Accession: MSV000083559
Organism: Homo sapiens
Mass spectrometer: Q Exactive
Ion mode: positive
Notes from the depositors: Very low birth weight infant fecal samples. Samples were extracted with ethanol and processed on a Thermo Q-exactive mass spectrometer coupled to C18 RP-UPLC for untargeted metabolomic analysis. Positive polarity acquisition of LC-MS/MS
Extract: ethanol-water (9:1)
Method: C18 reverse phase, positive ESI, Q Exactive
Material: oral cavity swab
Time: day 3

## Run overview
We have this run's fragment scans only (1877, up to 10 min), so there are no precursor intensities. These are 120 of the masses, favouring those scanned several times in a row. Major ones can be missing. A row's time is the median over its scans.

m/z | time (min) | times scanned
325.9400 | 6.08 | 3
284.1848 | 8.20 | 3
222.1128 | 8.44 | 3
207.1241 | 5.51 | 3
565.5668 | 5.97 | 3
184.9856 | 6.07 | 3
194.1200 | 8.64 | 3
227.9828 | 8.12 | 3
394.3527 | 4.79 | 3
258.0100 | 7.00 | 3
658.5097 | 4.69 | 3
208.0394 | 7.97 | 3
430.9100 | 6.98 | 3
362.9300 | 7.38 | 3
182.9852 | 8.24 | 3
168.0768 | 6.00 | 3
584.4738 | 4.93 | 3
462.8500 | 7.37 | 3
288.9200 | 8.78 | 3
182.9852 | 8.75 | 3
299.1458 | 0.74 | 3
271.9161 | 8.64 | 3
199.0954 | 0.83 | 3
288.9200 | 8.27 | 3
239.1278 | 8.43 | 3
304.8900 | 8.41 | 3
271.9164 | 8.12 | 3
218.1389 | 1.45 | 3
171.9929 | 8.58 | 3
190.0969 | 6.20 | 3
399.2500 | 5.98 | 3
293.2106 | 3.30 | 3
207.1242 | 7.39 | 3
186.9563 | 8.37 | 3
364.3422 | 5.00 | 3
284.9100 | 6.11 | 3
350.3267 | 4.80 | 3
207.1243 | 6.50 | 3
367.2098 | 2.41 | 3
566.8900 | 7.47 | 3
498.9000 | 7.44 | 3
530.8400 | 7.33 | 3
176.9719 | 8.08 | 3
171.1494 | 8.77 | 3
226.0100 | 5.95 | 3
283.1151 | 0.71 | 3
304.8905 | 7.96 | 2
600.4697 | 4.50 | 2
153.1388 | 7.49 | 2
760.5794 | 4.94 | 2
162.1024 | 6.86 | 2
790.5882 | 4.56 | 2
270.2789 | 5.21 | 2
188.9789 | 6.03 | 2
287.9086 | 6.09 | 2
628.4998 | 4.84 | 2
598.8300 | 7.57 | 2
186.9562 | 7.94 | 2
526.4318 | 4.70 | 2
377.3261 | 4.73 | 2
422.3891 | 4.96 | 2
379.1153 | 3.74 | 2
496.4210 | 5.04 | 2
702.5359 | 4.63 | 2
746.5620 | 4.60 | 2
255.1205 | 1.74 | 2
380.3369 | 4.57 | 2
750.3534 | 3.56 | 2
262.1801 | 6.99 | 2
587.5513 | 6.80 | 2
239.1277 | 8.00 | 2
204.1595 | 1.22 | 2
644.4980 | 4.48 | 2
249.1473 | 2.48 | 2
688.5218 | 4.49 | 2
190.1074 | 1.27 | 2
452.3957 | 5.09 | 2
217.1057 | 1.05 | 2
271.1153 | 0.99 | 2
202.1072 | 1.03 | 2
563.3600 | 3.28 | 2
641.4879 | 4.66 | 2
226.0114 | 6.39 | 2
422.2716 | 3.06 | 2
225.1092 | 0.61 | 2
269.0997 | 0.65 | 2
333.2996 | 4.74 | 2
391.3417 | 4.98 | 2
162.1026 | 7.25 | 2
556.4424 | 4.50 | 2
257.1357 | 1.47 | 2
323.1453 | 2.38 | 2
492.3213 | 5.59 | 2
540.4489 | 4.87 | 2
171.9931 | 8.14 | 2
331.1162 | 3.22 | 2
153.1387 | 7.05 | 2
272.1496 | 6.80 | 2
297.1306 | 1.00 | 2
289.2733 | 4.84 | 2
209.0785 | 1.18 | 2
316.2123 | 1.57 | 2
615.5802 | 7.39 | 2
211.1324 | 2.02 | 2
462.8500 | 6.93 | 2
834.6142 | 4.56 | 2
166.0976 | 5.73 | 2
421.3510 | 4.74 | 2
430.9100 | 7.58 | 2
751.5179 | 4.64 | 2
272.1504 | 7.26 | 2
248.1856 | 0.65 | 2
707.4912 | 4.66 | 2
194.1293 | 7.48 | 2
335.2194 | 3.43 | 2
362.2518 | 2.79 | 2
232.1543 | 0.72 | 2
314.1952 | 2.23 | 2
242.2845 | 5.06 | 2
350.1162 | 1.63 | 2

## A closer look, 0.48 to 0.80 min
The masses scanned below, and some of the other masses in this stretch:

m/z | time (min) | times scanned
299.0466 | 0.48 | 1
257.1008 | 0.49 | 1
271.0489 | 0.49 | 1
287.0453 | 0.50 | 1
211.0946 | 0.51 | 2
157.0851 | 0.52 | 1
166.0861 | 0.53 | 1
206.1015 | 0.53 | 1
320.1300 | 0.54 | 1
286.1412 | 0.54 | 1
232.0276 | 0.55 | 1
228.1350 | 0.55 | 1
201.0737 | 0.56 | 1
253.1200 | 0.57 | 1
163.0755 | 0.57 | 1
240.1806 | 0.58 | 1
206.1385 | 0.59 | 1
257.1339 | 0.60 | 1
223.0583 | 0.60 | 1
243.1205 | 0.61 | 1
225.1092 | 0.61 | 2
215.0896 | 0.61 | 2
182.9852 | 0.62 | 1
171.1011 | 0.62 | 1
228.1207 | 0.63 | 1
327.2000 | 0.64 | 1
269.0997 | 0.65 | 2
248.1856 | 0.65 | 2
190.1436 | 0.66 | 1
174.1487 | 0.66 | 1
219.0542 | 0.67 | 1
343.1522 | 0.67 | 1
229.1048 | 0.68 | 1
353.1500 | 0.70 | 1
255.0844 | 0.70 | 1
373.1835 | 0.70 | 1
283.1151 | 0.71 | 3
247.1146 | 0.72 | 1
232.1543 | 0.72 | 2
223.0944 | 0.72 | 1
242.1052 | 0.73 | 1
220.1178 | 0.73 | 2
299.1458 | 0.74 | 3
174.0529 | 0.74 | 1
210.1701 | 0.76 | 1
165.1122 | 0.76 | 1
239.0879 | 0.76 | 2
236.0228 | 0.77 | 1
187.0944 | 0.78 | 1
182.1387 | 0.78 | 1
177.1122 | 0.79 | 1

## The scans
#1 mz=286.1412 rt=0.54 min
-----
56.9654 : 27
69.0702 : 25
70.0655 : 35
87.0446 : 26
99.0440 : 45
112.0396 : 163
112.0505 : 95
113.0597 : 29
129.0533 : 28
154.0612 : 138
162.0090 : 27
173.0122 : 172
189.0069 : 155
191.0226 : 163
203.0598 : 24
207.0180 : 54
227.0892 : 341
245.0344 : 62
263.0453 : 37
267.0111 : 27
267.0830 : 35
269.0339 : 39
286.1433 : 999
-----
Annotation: Fragments with one fitting formula: 112.0396 C5H6NO2+, 87.0446 C4H7O2+, 70.0655 C4H8N+, 69.0702 C5H9+.

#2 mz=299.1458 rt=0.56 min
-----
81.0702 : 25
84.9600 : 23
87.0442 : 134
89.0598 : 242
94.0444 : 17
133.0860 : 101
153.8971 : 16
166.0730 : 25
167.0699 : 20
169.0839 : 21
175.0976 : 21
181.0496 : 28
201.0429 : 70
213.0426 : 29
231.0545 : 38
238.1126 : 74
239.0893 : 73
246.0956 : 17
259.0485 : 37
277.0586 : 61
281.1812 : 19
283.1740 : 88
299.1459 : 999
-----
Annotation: C13H24NaO6+; most likely C13H24O6 as [M+Na]+. No structure assigned. This scan alone may not settle the call. (p = 0.71).
Fragment ions: 81.0702 C6H9+; 87.0442 C4H7O2+; 89.0598 C4H9O2+; 133.0860 C6H13O3+ (loss of C7H11NaO3); 169.0839 C7H14NaO3+ (loss of C6H10O3); 239.0893 C10H16NaO5+ (loss of C3H8O); 299.1459 C13H24NaO6+ precursor

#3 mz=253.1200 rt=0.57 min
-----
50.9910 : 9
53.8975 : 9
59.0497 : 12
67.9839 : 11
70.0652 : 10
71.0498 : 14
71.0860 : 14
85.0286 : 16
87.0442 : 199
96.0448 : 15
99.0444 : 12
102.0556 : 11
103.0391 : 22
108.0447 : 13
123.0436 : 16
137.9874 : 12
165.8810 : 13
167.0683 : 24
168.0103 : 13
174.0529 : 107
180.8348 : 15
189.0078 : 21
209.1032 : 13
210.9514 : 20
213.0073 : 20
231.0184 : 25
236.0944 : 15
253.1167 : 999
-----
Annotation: Formula candidates: C10H22O5P+ 0.58. If right, neutral C10H21O5P, [M+H]+. If C10H22O5P+: fragment formulas: 123.0436 C7H7O2+, 99.0444 C5H7O2+, 87.0442 C4H7O2+, 85.0286 C4H5O2+, 71.0860 C5H11+, 71.0498 C4H7O+, 59.0497 C3H7O+.

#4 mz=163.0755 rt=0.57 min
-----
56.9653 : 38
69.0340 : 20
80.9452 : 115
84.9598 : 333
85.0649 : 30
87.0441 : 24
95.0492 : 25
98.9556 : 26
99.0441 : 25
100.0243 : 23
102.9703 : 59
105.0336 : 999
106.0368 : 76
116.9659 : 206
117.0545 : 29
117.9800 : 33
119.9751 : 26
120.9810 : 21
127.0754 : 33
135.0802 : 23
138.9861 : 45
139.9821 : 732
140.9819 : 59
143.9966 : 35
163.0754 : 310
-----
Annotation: Composition C10H11O2+; not identified further. Much of the strong signal is not assigned to this ion.

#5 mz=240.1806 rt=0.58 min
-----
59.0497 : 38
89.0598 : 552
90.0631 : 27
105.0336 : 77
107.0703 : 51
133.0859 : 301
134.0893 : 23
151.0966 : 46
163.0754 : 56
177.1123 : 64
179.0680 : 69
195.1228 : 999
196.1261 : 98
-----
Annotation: Likely 3,6,9,12-Tetraoxatetradecan-1-ol, CCOCCOCCOCCOCCO (C10H22O5, [M+NH4]+). (p = 0.73). Likely class: Organooxygen compounds.
Possible structures for C10H22O5 [M+NH4]+ (probability): 3,6,9,12-Tetraoxatetradecan-1-ol, CCOCCOCCOCCOCCO (73%); something else (27%)
Fragment ions: 89.0598 C4H9O2+; 107.0703 C4H11O3+ (piece *OCCOCCO); 151.0966 C6H15O4+ (piece *OCCOCCOCCO); 177.1123 C8H17O4+; 195.1228 C8H19O5+ (loss of C2H7N)

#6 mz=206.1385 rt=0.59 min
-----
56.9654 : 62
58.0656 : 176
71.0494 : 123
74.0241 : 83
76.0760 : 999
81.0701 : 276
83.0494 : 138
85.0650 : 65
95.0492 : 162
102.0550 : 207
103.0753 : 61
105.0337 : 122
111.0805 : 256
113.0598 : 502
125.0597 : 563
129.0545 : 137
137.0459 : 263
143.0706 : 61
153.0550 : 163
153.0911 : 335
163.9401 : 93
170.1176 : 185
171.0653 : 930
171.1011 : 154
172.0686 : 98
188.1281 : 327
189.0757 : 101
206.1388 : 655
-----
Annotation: [M+H]+ of C9H19NO4; probably Dexpanthenol, CC(C)(CO)C(O)C(=O)NCCCO or a near isomer. (p = 0.76).
Possible structures for C9H19NO4 [M+H]+ (probability): Dexpanthenol, CC(C)(CO)C(O)C(=O)NCCCO (49%); 2,4-dihydroxy-N-(3-hydroxypropyl)-2,3-dimethylbutanamide, CC(CO)C(C)(O)C(=O)NCCCO (4%); CC(C)(CO)C(O)C(=O)OCCCN (in silico) (3%); something else (44%)
Fragment ions: 58.0656 C3H8N+ (loss of C6H12O4); 71.0494 C4H7O+ (loss of C5H13NO3); 74.0241 C2H4NO2+ (loss of C7H16O2); 76.0760 C3H10NO+ (loss of C6H10O3); 81.0701 C6H9+; 83.0494 C5H7O+; 85.0650 C5H9O+ (loss of C4H11NO3); 95.0492 C6H7O+; 102.0550 C4H8NO2+ (loss of C5H12O2); 103.0753 C5H11O2+ (loss of C4H9NO2); 105.0337 C7H5O+; 111.0805 C7H11O+; 113.0598 C6H9O2+; 125.0597 C7H9O2+; 129.0545 C6H9O3+; 143.0706 C7H11O3+; 153.0911 C9H13O2+ (loss of 2 H2O + NH3); 170.1176 C9H16NO2+ (loss of 2 H2O); 171.1011 C9H15O3+ (loss of H2O + NH3); 188.1281 C9H18NO3+ (loss of H2O); 206.1388 C9H20NO4+ precursor

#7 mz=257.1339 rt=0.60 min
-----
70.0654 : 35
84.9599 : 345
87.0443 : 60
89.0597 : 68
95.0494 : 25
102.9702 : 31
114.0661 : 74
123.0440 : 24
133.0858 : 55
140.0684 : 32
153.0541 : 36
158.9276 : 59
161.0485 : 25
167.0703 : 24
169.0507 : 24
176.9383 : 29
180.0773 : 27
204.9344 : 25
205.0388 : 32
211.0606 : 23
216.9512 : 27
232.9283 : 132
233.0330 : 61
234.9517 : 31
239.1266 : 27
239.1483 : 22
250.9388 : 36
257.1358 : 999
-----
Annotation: Fragments with one fitting formula: 114.0661 C4H8N3O+, 95.0494 C6H7O+, 89.0597 C4H9O2+, 87.0443 C4H7O2+, 70.0654 C4H8N+.

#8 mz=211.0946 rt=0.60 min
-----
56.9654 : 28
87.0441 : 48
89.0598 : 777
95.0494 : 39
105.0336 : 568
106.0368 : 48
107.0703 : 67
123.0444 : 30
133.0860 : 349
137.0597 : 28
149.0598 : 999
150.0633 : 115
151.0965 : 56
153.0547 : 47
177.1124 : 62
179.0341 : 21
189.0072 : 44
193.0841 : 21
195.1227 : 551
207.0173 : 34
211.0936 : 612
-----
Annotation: Best ion formula, uncertain: C9H16NaO4+. The call may need more than this one scan. (p = 0.67).
Fragment ions: 87.0441 C4H7O2+ (loss of C5H9NaO2); 89.0598 C4H9O2+ (loss of C5H7NaO2); 105.0336 C7H5O+; 107.0703 C4H11O3+ (loss of C5H5NaO); 133.0860 C6H13O3+ (loss of C3H3NaO); 151.0965 C6H15O4+ (loss of C3HNa); 211.0936 C9H16NaO4+ precursor

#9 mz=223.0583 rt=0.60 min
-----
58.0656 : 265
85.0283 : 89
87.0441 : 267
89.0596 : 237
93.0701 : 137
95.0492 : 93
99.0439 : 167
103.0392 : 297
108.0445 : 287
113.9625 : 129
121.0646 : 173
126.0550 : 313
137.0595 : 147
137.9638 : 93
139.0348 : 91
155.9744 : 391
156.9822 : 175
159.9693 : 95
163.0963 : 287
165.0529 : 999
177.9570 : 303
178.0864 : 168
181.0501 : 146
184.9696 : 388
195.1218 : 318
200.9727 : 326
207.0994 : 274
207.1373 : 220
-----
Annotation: Composition C9H12NaO5+; not identified further. Another ion of the same compound would help confirm this. Much of the strong signal is not assigned to this ion.

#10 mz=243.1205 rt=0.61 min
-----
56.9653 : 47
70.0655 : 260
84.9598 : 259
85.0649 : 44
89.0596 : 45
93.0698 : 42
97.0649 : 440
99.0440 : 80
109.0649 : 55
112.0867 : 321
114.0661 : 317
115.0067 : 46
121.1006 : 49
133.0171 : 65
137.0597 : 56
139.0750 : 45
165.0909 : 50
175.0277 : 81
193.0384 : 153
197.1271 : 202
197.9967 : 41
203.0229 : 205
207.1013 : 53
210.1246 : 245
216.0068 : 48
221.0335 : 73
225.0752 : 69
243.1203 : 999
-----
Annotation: Fragments with one fitting formula: 121.1006 C9H13+, 114.0661 C4H8N3O+, 112.0867 C5H10N3+, 93.0698 C7H9+, 89.0596 C4H9O2+, 70.0655 C4H8N+.

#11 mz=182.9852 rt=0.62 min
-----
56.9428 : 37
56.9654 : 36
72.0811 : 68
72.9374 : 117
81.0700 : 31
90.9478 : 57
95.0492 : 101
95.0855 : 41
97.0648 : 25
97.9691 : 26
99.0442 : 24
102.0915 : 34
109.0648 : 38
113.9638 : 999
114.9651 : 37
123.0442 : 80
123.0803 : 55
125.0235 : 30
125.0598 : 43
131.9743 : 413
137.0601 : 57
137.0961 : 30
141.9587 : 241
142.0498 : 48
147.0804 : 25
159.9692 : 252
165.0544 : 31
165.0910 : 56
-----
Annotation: Reads as inorganic or metal-containing ion. (p = 0.80)

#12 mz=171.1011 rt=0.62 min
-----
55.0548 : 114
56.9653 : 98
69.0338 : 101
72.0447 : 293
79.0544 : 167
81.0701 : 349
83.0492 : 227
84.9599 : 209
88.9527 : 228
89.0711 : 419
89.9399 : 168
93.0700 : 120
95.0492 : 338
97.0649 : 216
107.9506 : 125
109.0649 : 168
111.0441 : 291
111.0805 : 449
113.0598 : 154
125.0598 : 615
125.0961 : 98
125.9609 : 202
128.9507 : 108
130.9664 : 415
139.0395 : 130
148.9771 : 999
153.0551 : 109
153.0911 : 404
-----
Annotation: C9H15O3+; most likely C9H14O3 as [M+H]+. No structure assigned. (p = 0.98).
Fragment ions: 55.0548 C4H7+ (loss of C5H8O3); 69.0338 C4H5O+ (loss of C5H10O2); 79.0544 C6H7+ (loss of C3H8O3); 81.0701 C6H9+ (loss of C3H6O3); 83.0492 C5H7O+ (loss of C4H8O2); 93.0700 C7H9+ (loss of C2H6O3); 95.0492 C6H7O+ (loss of C3H8O2); 97.0649 C6H9O+ (loss of C3H6O2); 109.0649 C7H9O+ (loss of C2H6O2); 111.0441 C6H7O2+ (loss of C3H8O); 111.0805 C7H11O+ (loss of C2H4O2); 113.0598 C6H9O2+ (loss of C3H6O); 125.0598 C7H9O2+ (loss of C2H6O); 125.0961 C8H13O+ (loss of CH2O2); 153.0911 C9H13O2+ (loss of H2O)

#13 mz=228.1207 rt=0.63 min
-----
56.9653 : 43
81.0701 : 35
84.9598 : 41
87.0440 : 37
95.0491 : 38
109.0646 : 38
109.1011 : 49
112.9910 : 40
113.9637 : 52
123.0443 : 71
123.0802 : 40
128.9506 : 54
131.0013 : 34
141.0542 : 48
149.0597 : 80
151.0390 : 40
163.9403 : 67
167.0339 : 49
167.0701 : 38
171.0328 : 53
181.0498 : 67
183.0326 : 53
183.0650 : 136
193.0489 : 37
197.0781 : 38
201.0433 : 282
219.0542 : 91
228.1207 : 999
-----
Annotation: Appears at about the same time as scan 6, and the two masses fit one molecule, C9H19NO4, as [M+H]+ there and [M+Na]+ here. The ion is then C9H19NNaO4+.

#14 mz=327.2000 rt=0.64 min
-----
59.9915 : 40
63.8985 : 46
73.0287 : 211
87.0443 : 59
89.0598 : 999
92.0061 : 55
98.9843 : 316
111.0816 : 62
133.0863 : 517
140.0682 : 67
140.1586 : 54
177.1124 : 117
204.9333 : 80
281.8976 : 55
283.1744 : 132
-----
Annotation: [M+H]+ of C14H30O8; best candidate, uncertain: heptaethylene glycol, OCCOCCOCCOCCOCCOCCOCCO. (p = 0.57). Likely class: Organooxygen compounds.
Possible structures for C14H30O8 [M+H]+ (probability): heptaethylene glycol, OCCOCCOCCOCCOCCOCCOCCO (57%); something else (43%)
Fragment ions: 73.0287 C3H5O2+; 87.0443 C4H7O2+; 89.0598 C4H9O2+; 133.0863 C6H13O3+ (loss of C8H18O5); 177.1124 C8H17O4+ (loss of C6H14O4); 283.1744 C12H27O7+ (loss of C2H4O)

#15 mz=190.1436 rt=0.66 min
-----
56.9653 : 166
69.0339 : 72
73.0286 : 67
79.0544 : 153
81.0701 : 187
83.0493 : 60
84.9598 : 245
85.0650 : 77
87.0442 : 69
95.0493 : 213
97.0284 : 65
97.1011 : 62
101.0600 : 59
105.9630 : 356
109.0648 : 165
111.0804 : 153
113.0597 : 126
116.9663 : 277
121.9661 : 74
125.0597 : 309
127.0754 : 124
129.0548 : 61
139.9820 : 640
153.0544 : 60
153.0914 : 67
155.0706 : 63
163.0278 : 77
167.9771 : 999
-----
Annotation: C9H20NO3+; most likely C9H16O3 as [M+NH4]+. No structure assigned. Much of the strong signal is not assigned to this ion.

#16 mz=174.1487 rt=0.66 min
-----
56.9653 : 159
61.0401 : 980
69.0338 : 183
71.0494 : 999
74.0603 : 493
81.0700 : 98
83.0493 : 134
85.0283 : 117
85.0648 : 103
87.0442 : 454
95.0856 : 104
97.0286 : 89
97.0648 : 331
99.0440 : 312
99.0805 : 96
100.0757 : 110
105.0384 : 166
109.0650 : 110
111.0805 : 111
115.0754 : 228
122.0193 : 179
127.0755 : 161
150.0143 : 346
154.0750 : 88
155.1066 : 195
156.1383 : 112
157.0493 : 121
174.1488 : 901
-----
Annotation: [M+H]+ of C9H19NO2; best candidate, uncertain: CC1(C)CC(O)CC(C)(C)N1O. (p = 0.53).
Possible structures for C9H19NO2 [M+H]+ (probability): CC1(C)CC(O)CC(C)(C)N1O (53%); 3,3,7,7-tetramethyloxazepan-5-ol, CC1(C)CC(O)CC(C)(C)ON1 (3%); something else (44%)
Fragment ions: 69.0338 C4H5O+; 71.0494 C4H7O+ (loss of C5H13NO); 74.0603 C3H8NO+ (loss of C6H12O); 81.0700 C6H9+; 83.0493 C5H7O+; 85.0283 C4H5O2+; 85.0648 C5H9O+ (loss of C4H11NO); 87.0442 C4H7O2+ (loss of C5H13N); 95.0856 C7H11+; 97.0648 C6H9O+; 99.0805 C6H11O+ (loss of C3H9NO); 100.0757 C5H10NO+ (loss of C4H10O); 111.0805 C7H11O+; 115.0754 C6H11O2+ (loss of C3H9N); 156.1383 C9H18NO+ (loss of H2O); 174.1488 C9H20NO2+ precursor

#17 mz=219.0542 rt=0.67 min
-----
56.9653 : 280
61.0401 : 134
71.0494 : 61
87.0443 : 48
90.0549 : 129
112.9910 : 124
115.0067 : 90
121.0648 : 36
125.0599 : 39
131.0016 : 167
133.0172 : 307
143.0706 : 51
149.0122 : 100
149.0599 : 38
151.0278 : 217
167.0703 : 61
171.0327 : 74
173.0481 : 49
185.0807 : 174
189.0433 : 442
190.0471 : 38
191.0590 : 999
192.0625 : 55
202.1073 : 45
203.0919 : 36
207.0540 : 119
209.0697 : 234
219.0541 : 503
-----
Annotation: Reads as calcium adduct ion (CaC7H15O5+). (p = 0.96)

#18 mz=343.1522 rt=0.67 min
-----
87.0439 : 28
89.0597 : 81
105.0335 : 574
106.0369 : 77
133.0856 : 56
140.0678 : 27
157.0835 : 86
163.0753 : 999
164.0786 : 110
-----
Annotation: [M+H]+ of C20H22O5; best candidate, uncertain: Di(propylene glycol) dibenzoate, CC(COCC(C)OC(=O)c1ccccc1)OC(=O)c1ccccc1. (p = 0.60). Likely class: Benzene and substituted derivatives.
Possible structures for C20H22O5 [M+H]+ (probability): Di(propylene glycol) dibenzoate, CC(COCC(C)OC(=O)c1ccccc1)OC(=O)c1ccccc1 (60%); 2-(2-benzoyloxypropoxy)propyl benzoate, CC(COC(=O)c1ccccc1)OCC(C)OC(=O)c1ccccc1 (11%); 3-(3-benzoyloxypropoxy)propyl benzoate, O=C(OCCCOCCCOC(=O)c1ccccc1)c1ccccc1 (10%); 2-(1-benzoyloxypropan-2-yloxy)propyl benzoate, CC(COC(=O)c1ccccc1)OC(C)COC(=O)c1ccccc1 (9%); something else (10%)
Fragment ions: 105.0335 C7H5O+; 163.0753 C10H11O2+ (loss of C10H12O3)

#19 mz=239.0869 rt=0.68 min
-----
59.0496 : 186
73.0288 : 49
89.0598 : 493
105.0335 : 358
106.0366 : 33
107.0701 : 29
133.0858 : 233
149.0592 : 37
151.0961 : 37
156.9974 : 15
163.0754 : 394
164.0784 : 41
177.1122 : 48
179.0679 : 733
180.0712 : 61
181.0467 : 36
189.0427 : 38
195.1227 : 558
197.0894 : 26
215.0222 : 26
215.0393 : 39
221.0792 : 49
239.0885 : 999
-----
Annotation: Fragments with one fitting formula: 73.0288 C3H5O2+, 59.0496 C3H7O+.

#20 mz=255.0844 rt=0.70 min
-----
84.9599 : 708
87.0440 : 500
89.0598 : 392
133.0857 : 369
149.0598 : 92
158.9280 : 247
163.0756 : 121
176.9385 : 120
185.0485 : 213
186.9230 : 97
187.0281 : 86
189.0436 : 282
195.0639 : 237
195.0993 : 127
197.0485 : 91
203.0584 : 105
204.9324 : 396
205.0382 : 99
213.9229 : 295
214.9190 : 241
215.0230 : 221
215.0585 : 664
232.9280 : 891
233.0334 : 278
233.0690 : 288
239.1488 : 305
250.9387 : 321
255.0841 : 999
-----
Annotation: Composition C10H16NaO6+; not identified further. This scan alone may not settle the call. Much of the strong signal is not assigned to this ion.

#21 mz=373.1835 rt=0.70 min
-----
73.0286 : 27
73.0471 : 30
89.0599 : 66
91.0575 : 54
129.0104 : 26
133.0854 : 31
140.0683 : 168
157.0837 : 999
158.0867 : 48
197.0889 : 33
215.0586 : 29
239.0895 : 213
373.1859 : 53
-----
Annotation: Fragments with one fitting formula: 89.0599 C4H9O2+.

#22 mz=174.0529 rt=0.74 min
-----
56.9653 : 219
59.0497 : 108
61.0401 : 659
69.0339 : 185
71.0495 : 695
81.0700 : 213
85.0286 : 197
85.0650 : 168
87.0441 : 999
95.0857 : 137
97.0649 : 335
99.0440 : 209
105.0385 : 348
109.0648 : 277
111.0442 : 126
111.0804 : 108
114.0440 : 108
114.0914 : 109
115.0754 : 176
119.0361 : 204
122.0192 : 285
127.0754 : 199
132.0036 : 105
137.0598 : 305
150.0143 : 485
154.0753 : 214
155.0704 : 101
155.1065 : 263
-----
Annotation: Best ion formula, uncertain: C8H9NNaO2+. Another ion of the same compound would help confirm this. (p = 0.76).
Fragment ions: 59.0497 C3H7O+ (loss of C5H2NNaO); 69.0339 C4H5O+ (loss of C4H4NNaO); 71.0495 C4H7O+ (loss of C4H2NNaO); 81.0700 C6H9+ (loss of C2NNaO2); 85.0286 C4H5O2+ (loss of C4H4NNa); 87.0441 C4H7O2+ (loss of C4H2NNa); 97.0649 C6H9O+ (loss of C2NNaO); 99.0440 C5H7O2+ (loss of C3H2NNa); 109.0648 C7H9O+ (loss of CNNaO); 111.0442 C6H7O2+ (loss of C2H2NNa); 119.0361 C7H5NO+•; 137.0598 C8H9O2+ (loss of NNa)

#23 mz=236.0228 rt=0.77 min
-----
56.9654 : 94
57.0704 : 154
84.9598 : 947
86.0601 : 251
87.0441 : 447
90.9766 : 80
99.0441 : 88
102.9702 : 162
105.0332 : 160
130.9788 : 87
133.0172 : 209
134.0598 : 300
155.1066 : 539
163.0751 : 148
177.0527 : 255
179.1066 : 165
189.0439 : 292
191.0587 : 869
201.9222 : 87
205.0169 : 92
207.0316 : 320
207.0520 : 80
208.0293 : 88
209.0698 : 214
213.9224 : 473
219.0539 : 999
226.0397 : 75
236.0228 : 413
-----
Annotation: Fragments with one fitting formula: 87.0441 C4H7O2+, 86.0601 C4H8NO+, 57.0704 C4H9+.

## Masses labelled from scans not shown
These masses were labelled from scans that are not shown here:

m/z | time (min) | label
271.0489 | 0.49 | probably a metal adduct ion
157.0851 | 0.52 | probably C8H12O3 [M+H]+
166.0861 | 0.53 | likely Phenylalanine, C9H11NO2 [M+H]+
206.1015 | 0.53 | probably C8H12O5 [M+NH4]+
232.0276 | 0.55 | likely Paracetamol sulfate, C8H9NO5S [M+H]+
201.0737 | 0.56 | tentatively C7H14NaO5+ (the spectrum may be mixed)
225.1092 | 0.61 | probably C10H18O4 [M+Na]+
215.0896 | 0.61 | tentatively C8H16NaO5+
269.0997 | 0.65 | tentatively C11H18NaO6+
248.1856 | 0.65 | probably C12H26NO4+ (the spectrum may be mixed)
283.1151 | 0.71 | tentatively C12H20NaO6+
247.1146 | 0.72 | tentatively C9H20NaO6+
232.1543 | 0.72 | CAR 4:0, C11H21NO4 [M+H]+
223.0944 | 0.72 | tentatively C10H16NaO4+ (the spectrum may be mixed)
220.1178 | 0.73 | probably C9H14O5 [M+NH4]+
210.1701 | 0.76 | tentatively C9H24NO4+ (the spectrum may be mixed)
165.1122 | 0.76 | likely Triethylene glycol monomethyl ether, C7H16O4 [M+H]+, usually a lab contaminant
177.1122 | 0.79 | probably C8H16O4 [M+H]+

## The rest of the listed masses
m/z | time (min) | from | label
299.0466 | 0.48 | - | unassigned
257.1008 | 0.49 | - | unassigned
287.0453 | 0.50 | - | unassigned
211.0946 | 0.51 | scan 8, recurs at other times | tentatively C9H16NaO4+ (perhaps background, or a peak's tail)
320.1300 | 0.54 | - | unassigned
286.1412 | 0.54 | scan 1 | unassigned
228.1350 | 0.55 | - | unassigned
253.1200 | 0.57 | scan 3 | unassigned
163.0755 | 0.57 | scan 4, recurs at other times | probably C10H11O2+ (the spectrum may be mixed) (perhaps background, or a peak's tail)
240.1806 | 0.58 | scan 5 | likely 3,6,9,12-Tetraoxatetradecan-1-ol, C10H22O5 [M+NH4]+, usually a lab contaminant
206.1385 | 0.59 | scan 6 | likely Dexpanthenol or an isomer, C9H19NO4 [M+H]+
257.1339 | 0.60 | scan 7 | unassigned
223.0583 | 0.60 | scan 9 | probably C9H12NaO5+ (the spectrum may be mixed)
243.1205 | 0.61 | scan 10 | unassigned
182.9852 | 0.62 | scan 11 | probably an inorganic or metal-containing ion
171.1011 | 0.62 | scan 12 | probably C9H14O3 [M+H]+
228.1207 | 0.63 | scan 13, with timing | probably [M+Na]+ of the molecule that gives 206.1385 (likely Dexpanthenol or an isomer)
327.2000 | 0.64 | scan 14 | tentatively heptaethylene glycol, C14H30O8 [M+H]+, usually a lab contaminant
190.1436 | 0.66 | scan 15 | probably C9H16O3 [M+NH4]+ (the spectrum may be mixed)
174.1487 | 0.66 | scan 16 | tentatively CC1(C)CC(O)CC(C)(C)N1O, C9H19NO2 [M+H]+
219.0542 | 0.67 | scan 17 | probably a calcium adduct ion
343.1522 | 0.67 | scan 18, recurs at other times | tentatively Di(propylene glycol) dibenzoate, C20H22O5 [M+H]+, usually a lab contaminant (perhaps background, or a peak's tail)
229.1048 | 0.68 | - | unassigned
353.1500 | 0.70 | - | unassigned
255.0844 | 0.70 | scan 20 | probably C10H16NaO6+ (the spectrum may be mixed)
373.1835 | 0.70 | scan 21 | unassigned
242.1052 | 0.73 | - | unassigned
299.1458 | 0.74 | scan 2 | probably C13H24O6 [M+Na]+
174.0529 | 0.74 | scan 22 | tentatively C8H9NNaO2+
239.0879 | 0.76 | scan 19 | unassigned
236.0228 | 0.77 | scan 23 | unassigned
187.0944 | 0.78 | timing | probably [M+Na]+ of the molecule that gives 165.1122 (likely Triethylene glycol monomethyl ether), usually a lab contaminant
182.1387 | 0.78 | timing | probably [M+NH4]+ of the molecule that gives 165.1122 (likely Triethylene glycol monomethyl ether), usually a lab contaminant

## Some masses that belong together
- At 0.59 min, 2 masses probably come from one molecule, likely Dexpanthenol or an isomer (C9H19NO4): 206.1385 [M+H]+ and 228.1207 [M+Na]+.
- At 0.76 min, 3 masses probably come from one molecule, likely Triethylene glycol monomethyl ether (C7H16O4), usually a lab contaminant: 165.1122 [M+H]+, 187.0944 [M+Na]+ and 182.1387 [M+NH4]+.